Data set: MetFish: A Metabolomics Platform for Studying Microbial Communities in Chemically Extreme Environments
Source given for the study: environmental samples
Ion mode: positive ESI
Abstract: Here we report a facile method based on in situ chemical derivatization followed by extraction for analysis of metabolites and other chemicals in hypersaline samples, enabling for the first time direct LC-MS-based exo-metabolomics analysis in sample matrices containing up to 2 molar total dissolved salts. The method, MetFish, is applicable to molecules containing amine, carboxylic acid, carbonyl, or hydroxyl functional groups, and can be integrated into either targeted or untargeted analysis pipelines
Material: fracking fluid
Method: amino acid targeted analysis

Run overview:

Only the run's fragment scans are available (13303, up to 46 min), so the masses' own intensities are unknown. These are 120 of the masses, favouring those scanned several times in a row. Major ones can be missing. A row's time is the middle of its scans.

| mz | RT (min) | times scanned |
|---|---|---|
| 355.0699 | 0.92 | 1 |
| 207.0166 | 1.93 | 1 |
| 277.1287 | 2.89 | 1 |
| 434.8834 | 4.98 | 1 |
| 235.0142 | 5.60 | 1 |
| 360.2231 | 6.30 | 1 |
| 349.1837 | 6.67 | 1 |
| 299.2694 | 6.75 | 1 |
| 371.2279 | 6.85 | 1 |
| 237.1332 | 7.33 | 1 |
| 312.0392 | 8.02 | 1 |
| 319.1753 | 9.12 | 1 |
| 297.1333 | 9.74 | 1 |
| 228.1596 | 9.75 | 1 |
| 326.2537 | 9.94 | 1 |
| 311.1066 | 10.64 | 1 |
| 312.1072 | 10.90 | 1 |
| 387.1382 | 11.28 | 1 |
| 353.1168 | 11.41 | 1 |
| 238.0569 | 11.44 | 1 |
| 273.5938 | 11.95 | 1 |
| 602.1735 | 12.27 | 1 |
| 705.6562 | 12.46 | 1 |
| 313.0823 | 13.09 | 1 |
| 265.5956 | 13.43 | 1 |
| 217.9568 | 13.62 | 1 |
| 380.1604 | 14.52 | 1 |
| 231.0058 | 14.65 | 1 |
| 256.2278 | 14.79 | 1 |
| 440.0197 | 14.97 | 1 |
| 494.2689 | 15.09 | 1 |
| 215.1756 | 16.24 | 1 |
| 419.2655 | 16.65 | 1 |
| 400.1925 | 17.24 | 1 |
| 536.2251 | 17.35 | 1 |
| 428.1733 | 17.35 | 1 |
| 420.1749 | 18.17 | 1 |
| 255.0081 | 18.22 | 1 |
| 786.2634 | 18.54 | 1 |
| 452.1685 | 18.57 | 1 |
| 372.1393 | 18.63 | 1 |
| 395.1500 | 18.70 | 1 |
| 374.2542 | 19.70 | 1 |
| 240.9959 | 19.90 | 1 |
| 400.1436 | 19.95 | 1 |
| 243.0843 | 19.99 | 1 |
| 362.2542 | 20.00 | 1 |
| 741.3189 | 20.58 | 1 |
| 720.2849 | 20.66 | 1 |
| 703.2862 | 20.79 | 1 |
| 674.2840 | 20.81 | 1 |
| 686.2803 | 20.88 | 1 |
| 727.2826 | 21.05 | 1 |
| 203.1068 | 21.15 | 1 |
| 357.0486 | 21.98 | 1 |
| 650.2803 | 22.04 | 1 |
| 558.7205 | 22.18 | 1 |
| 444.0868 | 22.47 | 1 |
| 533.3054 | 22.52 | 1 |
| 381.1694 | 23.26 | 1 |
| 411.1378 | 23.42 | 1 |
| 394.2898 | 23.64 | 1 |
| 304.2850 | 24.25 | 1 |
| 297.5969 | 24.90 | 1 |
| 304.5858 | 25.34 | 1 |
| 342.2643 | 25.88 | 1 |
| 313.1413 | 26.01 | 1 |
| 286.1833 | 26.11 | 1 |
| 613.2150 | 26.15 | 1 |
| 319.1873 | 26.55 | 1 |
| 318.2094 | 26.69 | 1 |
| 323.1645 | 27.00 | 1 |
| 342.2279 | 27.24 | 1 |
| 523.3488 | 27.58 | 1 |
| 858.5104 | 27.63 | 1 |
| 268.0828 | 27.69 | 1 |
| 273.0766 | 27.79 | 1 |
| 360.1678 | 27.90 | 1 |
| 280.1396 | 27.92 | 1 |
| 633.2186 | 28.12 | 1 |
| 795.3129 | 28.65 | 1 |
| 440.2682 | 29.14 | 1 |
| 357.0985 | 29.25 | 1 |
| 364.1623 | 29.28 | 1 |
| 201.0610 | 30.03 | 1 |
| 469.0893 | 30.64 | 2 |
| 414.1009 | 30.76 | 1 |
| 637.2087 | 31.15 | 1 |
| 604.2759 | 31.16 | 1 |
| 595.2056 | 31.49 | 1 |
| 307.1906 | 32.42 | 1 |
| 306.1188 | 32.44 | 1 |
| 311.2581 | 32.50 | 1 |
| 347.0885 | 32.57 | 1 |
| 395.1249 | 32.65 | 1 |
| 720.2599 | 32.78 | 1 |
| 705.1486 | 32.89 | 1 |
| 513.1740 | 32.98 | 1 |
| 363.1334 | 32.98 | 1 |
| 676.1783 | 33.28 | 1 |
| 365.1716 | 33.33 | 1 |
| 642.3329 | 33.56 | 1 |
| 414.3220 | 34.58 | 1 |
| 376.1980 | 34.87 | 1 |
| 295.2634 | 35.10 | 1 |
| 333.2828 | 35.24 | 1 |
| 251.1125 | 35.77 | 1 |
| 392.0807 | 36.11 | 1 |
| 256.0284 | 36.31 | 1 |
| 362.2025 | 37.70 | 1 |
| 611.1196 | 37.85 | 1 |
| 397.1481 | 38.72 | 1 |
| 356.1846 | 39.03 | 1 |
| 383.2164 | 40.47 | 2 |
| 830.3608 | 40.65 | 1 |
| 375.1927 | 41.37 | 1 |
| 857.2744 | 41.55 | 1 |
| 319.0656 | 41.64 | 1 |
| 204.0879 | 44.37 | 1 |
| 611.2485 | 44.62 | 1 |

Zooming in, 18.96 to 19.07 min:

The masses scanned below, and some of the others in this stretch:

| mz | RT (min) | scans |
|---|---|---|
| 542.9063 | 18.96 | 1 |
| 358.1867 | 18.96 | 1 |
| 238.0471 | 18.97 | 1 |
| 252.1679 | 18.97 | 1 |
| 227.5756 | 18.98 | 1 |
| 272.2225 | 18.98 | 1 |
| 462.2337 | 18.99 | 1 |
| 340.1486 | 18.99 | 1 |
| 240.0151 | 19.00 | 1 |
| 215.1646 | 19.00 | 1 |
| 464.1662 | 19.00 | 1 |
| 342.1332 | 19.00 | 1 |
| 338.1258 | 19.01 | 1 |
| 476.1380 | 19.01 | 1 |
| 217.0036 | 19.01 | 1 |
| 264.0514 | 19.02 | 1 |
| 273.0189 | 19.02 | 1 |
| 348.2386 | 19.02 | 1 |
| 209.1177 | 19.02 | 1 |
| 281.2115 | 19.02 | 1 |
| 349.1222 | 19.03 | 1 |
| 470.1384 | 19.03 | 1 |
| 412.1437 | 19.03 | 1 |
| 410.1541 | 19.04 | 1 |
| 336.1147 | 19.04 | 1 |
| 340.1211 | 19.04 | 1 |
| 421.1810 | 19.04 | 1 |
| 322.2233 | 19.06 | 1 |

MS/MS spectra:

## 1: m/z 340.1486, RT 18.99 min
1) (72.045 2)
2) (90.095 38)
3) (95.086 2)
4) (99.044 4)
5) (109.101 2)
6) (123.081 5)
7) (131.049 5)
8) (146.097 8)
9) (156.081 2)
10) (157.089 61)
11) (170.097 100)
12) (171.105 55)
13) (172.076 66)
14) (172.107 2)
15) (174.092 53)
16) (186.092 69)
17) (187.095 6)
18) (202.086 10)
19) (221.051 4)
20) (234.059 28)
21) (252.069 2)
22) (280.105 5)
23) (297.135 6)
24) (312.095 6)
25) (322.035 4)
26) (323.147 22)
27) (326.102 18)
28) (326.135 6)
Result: Low-mass fragments fit 146.097 C10H12N+. No confident formula. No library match.

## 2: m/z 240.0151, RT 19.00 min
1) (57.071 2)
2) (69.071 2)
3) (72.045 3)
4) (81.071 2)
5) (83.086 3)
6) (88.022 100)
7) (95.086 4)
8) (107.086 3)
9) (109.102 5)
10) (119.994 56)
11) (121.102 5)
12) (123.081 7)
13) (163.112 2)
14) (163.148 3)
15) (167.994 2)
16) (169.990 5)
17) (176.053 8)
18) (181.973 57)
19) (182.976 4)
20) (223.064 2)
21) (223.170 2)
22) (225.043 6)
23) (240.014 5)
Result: Ion formula probably C10H10NO2S2+. (p = 0.54).
Peak formulas, by exact mass:
  88.022: C3H6NS+
  119.994: C3H6NS2+
  176.053: C10H10NS+ (O2S lost)
  181.973: C7H4NOS2+ (C3H6O lost)
  240.014: precursor

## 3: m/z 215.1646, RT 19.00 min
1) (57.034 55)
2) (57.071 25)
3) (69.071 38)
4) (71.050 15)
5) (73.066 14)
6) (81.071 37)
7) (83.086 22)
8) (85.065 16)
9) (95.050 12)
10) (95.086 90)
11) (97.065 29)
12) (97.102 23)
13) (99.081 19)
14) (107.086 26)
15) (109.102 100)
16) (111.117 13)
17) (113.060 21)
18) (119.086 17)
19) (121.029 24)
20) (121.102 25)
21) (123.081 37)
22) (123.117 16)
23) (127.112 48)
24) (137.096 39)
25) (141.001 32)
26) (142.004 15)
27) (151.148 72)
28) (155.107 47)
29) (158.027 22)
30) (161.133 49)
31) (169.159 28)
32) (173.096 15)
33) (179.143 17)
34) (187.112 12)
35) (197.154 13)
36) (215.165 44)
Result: Likely formula C12H22O3 ([M+H]+, ion C12H23O3+). (p = 0.95).
Peak formulas, by exact mass:
  57.034: C3H5O+
  57.071: C4H9+
  69.071: C5H9+
  71.050: C4H7O+
  73.066: C4H9O+
  81.071: C6H9+
  83.086: C6H11+
  85.065: C5H9O+
  95.050: C6H7O+
  95.086: C7H11+
  97.065: C6H9O+
  97.102: C7H13+
  99.081: C6H11O+
  107.086: C8H11+
  109.102: C8H13+
  111.117: C8H15+
  113.060: C6H9O2+
  119.086: C9H11+
  121.102: C9H13+
  123.117: C9H15+ (C3H8O3 lost)
  127.112: C8H15O+ (C4H8O2 lost)
  137.096: C9H13O+
  151.148: C11H19+ (CH2O2 + H2O lost)
  155.107: C9H15O2+ (C3H8O lost)
  161.133: C12H17+ (3 H2O lost)
  169.159: C11H21O+ (CH2O2 lost)
  179.143: C12H19O+ (2 H2O lost)
  197.154: C12H21O2+ (H2O lost)
  215.165: precursor

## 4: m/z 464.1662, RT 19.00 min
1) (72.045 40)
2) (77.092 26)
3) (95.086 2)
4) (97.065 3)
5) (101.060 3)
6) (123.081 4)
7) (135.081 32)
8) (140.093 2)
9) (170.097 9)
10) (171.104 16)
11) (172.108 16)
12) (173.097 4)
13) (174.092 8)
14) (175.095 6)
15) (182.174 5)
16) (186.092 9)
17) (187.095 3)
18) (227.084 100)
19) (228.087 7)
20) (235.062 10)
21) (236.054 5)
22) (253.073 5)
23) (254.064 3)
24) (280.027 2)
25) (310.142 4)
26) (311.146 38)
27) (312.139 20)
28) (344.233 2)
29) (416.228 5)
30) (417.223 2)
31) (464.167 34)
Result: Low-mass fragments fit 72.045 C3H6NO+. No confident formula. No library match.

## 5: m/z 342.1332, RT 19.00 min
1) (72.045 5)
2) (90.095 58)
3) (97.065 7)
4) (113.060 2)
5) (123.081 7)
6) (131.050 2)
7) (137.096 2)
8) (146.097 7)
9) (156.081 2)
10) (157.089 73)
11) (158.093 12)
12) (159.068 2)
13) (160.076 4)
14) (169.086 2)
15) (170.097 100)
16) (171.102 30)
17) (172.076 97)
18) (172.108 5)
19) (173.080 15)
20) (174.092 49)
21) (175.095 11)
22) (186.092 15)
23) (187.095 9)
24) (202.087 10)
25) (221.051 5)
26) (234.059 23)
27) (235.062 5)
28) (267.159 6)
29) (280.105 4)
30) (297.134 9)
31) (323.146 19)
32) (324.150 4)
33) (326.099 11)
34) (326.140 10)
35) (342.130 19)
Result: Low-mass fragments fit 146.097 C10H12N+, 123.081 C8H11O+, 97.065 C6H9O+. No confident formula. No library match.

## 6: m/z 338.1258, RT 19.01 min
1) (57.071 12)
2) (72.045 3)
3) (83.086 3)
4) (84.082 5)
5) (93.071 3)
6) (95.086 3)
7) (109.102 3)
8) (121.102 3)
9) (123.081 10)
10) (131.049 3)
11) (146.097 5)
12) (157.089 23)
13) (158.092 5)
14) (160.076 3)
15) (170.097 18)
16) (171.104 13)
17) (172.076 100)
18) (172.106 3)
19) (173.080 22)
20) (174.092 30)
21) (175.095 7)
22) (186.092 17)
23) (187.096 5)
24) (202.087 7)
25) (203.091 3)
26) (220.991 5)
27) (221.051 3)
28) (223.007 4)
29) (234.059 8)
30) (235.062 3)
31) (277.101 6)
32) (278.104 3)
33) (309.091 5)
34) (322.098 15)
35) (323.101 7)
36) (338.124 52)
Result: Low-mass fragments fit 123.081 C8H11O+, 57.071 C4H9+. No confident formula. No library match.

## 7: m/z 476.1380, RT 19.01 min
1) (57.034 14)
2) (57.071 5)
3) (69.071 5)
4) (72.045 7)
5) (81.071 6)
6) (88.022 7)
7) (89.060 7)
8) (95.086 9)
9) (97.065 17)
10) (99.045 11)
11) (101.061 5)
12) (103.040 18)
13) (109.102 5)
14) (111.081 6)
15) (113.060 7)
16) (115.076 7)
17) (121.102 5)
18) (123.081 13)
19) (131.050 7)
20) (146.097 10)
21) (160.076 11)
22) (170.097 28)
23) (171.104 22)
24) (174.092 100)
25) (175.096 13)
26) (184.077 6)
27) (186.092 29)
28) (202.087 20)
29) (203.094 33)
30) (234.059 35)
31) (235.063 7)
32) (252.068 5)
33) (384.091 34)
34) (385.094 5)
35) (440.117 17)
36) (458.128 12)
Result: Mass differences fit H2O to 458.128, 2 H2O to 440.117. Formula candidates: C23H26NO8S+ 0.54; C17H27NNaO13+ 0.43. Top candidate: [M+H]+ of C23H25NO8S. If C23H26NO8S+: fragments: 458.128 C23H24NO7S+, 440.117 C23H22NO6S+, 384.091 C20H18NO5S+, 234.059 C12H12NO2S+, 202.087 C12H12NO2+, 186.092 C12H12NO+, 184.077 C12H10NO+, 160.076 C10H10NO+, 146.097 C10H12N+, 131.050 C9H7O+, 123.081 C8H11O+, 121.102 C9H13+, 115.076 C6H11O2+, 113.060 C6H9O2+, 111.081 C7H11O+, 109.102 C8H13+, 103.040 C4H7O3+, 101.061 C5H9O2+, 99.045 C5H7O2+, 97.065 C6H9O+, 95.086 C7H11+, 89.060 C4H9O2+, 88.022 C3H6NS+, 81.071 C6H9+, 72.045 C3H6NO+, 69.071 C5H9+, 57.071 C4H9+, 57.034 C3H5O+. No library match.

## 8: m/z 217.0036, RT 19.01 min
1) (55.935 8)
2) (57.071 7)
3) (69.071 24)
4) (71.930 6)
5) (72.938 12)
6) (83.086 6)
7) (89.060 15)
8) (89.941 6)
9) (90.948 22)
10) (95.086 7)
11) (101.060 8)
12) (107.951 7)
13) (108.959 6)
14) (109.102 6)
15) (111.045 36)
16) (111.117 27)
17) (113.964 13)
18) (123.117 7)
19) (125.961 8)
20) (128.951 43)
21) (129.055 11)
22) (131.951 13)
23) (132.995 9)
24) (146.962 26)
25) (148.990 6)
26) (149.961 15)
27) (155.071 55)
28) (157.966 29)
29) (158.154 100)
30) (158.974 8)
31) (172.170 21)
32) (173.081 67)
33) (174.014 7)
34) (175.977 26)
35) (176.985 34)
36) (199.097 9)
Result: Likely inorganic or metal-containing ion. (p = 0.80)

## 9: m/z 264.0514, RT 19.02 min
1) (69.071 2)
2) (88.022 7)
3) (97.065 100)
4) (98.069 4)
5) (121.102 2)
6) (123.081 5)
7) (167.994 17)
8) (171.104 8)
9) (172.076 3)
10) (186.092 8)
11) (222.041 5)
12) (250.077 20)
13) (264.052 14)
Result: Likely formula C13H13NOS2 ([M+H]+, ion C13H14NOS2+). (p = 0.74). Class: Benzothiazoles.
Possible structures for C13H13NOS2 [M+H]+ (probability):
  2-(1,3-benzothiazol-2-ylsulfanyl)cyclohexan-1-one, O=C1CCCCC1Sc1nc2ccccc2s1 (38%)
  3-(1,3-benzothiazol-2-ylsulfanyl)-2-methylcyclopentan-1-one, CC1C(=O)CCC1Sc1nc2ccccc2s1 (11%)
  3-(1,3-benzothiazol-2-ylsulfanyl)cyclohexan-1-one, O=C1CCCC(Sc2nc3ccccc3s2)C1 (9%)
  4-(1,3-benzothiazol-2-ylsulfanyl)cyclohexan-1-one, O=C1CCC(Sc2nc3ccccc3s2)CC1 (5%)
  none of these (37%)
Peak formulas, by exact mass:
  88.022: C3H6NS+
  97.065: C6H9O+
  123.081: C8H11O+
  167.994: C7H6NS2+ (C6H8O lost)
  186.092: C12H12NO+ (CH2S2 lost)
  222.041: C11H12NS2+ (C2H2O lost)
  264.052: precursor

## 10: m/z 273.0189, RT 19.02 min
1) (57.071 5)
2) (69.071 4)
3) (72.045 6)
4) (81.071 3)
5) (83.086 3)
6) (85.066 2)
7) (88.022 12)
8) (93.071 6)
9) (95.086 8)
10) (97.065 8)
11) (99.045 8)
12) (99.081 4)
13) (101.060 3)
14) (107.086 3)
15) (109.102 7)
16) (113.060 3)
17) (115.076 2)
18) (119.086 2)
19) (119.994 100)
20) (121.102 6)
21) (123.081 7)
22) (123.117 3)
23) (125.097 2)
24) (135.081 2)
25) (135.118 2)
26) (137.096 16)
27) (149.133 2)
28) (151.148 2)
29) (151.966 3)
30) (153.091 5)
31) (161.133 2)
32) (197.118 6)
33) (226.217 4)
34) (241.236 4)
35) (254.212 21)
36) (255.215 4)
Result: Ion formula probably C10H13N2OS3+. This ion alone may not settle the call. (p = 0.68).
Peak formulas, by exact mass:
  57.071: C4H9+
  72.045: C3H6NO+
  88.022: C3H6NS+
  93.071: C7H9+
  95.086: C7H11+
  97.065: C6H9O+
  109.102: C8H13+
  119.994: C3H6NS2+
  121.102: C9H13+
  123.081: C8H11O+
  137.096: C9H13O+

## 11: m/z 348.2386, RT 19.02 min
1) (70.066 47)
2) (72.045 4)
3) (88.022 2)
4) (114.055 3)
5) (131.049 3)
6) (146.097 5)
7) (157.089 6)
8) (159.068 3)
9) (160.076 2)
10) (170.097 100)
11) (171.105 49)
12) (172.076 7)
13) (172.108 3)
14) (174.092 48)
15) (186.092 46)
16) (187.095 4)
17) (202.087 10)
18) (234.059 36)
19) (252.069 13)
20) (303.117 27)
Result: Formula candidates: C17H34NO6+ 0.63. If C17H34NO6+: peaks explained: 186.092 C12H12NO+, 172.076 C11H10NO+. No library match.

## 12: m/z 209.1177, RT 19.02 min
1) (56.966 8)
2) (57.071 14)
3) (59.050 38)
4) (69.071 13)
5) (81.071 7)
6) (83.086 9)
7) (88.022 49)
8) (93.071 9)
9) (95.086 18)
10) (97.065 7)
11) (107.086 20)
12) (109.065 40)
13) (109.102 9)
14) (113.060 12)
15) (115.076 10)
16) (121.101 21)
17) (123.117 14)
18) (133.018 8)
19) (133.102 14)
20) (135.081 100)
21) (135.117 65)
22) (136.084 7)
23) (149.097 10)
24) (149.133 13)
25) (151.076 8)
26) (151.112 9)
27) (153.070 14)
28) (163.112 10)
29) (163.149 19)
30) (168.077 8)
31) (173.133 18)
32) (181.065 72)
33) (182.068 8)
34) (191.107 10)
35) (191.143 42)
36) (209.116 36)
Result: Likely formula C12H16O3 ([M+H]+, ion C12H17O3+). (p = 0.92).
Peak formulas, by exact mass:
  57.071: C4H9+
  59.050: C3H7O+
  69.071: C5H9+
  81.071: C6H9+
  83.086: C6H11+
  93.071: C7H9+
  95.086: C7H11+
  97.065: C6H9O+
  107.086: C8H11+
  109.065: C7H9O+
  109.102: C8H13+
  113.060: C6H9O2+ (C6H8O lost)
  115.076: C6H11O2+ (C6H6O lost)
  121.101: C9H13+ (C3H4O3 lost)
  123.117: C9H15+ (C3H2O3 lost)
  133.102: C10H13+ (C2H4O3 lost)
  135.081: C9H11O+ (C3H6O2 lost)
  135.117: C10H15+ (C2H2O3 lost)
  149.097: C10H13O+ (C2H4O2 lost)
  151.076: C9H11O2+ (C3H6O lost)
  151.112: C10H15O+ (C2H2O2 lost)
  191.107: C12H15O2+ (H2O lost)
  209.116: precursor

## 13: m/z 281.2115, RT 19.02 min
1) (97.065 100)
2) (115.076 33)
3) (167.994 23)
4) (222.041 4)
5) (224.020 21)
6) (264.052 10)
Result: The ion is C17H29O3+. (p = 0.96).
Peak formulas, by exact mass:
  97.065: C6H9O+
  115.076: C6H11O2+

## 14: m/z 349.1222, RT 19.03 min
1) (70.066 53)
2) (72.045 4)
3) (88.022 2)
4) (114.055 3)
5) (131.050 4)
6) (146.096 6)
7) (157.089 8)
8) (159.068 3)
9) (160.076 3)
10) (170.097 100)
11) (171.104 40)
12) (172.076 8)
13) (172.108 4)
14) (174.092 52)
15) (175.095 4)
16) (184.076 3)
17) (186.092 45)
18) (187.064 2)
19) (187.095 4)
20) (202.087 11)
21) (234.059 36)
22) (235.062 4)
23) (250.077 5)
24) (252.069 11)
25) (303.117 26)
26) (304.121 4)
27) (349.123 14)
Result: Tentatively CN(C)c1cccc2c(S(=O)(=O)N3CCCC3C(=O)O)cccc12 or a related isomer (C17H20N2O4S, [M+H]+). (p = 0.52). Class: Naphthalenes.
Possible structures for C17H20N2O4S [M+H]+ (probability):
  CN(C)c1cccc2c(S(=O)(=O)N3CCCC3C(=O)O)cccc12 (36%)
  none of these (64%)
Peak formulas, by exact mass:
  70.066: C4H8N+
  146.096: C10H12N+
  172.076: C11H10NO+
  186.092: C12H12NO+
  202.087: C12H12NO2+
  234.059: C12H12NO2S+
  252.069: C12H14NO3S+ (C5H7NO lost)
  303.117: C16H19N2O2S+ (CH2O2 lost)
  349.123: precursor

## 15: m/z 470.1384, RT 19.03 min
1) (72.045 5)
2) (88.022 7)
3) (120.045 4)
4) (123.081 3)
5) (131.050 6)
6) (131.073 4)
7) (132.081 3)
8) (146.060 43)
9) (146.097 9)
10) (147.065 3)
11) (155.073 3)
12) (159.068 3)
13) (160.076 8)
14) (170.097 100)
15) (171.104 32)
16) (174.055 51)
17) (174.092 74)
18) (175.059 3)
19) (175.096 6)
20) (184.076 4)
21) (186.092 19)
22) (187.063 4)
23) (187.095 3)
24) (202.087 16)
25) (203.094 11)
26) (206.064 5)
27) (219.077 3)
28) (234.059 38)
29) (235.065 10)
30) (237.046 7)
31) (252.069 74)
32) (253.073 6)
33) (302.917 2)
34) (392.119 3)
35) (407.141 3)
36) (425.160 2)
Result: Formula candidates: C23H24N3O6S+ 0.53. Top candidate: [M+H]+ of C23H23N3O6S. If C23H24N3O6S+: peaks explained: 234.059 C12H12NO2S+, 206.064 C11H12NOS+, 202.087 C12H12NO2+, 186.092 C12H12NO+, 174.055 C10H8NO2+, 160.076 C10H10NO+, 146.097 C10H12N+, 146.060 C9H8NO+, 131.050 C9H7O+, 120.045 C7H6NO+, 88.022 C3H6NS+, 72.045 C3H6NO+. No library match.

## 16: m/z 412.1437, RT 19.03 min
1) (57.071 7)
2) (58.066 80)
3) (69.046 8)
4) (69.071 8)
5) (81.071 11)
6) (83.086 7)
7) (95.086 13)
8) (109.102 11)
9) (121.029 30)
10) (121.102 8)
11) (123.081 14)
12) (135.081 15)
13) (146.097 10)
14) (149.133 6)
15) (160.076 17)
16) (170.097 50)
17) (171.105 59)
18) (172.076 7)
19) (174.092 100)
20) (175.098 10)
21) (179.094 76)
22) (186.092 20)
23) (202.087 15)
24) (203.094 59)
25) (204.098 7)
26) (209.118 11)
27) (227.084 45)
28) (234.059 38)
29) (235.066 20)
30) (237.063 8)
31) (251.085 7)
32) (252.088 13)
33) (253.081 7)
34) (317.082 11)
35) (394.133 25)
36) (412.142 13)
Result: Formula candidates: C19H26NO7S+ 0.56. Top candidate: [M+H]+ of C19H25NO7S. If C19H26NO7S+: fragment formulas: 394.133 C19H24NO6S+, 252.088 C12H14NO5+, 234.059 C12H12NO2S+, 209.118 C12H17O3+, 202.087 C12H12NO2+, 186.092 C12H12NO+, 172.076 C11H10NO+, 160.076 C10H10NO+, 149.133 C11H17+, 146.097 C10H12N+, 135.081 C9H11O+, 123.081 C8H11O+, 121.102 C9H13+, 121.029 C7H5O2+, 109.102 C8H13+, 95.086 C7H11+, 83.086 C6H11+, 81.071 C6H9+, 69.071 C5H9+, 58.066 C3H8N+, 57.071 C4H9+. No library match.

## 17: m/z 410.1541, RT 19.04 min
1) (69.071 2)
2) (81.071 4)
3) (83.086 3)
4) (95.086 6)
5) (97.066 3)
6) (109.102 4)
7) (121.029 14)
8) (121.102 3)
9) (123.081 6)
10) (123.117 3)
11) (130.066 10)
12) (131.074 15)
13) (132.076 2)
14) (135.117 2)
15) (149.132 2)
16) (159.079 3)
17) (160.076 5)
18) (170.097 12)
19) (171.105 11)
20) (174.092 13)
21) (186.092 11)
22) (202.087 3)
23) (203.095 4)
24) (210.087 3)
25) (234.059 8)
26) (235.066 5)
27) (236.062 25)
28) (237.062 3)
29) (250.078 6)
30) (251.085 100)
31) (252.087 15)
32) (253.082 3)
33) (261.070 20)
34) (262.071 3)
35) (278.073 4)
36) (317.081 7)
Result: Low-mass fragments fit 130.066 C9H8N+, 123.081 C8H11O+, 95.086 C7H11+. No confident formula. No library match.

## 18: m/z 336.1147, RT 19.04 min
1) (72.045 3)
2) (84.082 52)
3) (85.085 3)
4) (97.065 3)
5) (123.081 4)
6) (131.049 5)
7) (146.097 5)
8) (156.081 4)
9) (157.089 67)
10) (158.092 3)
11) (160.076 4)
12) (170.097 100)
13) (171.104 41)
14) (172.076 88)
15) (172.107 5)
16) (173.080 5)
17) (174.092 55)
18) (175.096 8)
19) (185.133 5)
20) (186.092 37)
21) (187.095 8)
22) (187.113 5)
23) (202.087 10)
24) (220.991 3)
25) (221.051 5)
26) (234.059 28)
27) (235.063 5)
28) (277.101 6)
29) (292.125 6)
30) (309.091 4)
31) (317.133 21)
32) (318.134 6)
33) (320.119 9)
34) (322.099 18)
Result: Low-mass fragments fit 146.097 C10H12N+, 84.082 C5H10N+. No confident formula. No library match.

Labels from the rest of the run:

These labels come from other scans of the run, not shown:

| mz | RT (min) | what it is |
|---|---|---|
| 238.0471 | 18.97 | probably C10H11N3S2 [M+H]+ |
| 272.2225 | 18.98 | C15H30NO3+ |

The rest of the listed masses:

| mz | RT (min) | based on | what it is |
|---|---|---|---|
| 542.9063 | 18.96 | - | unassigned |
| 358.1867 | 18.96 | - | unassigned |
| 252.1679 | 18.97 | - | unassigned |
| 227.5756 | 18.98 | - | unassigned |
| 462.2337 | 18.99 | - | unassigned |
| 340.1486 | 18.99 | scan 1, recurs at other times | unassigned (perhaps background, or a peak's tail) |
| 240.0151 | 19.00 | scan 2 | tentatively C10H10NO2S2+ |
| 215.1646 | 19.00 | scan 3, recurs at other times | probably C12H22O3 [M+H]+ (perhaps background, or a peak's tail) |
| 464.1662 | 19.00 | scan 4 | unassigned |
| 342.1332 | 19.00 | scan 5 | unassigned |
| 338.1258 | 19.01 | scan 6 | unassigned |
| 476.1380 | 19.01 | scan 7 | unassigned |
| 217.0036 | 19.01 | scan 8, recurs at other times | probably an inorganic or metal-containing ion (perhaps background, or a peak's tail) |
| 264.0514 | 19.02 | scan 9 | probably C13H13NOS2 [M+H]+ |
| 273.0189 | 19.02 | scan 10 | tentatively C10H13N2OS3+ |
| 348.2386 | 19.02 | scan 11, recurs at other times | unassigned (perhaps background, or a peak's tail) |
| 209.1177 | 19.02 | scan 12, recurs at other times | probably C12H16O3 [M+H]+ (perhaps background, or a peak's tail) |
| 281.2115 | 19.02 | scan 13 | C17H29O3+ |
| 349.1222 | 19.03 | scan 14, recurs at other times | tentatively CN(C)c1cccc2c(S(=O)(=O)N3CCCC3C(=O)O)cccc12 or an isomer, C17H20N2O4S [M+H]+ (perhaps background, or a peak's tail) |
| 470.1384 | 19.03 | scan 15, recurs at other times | unassigned (perhaps background, or a peak's tail) |
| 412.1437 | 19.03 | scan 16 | unassigned |
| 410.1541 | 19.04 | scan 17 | unassigned |
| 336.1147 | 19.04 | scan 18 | unassigned |
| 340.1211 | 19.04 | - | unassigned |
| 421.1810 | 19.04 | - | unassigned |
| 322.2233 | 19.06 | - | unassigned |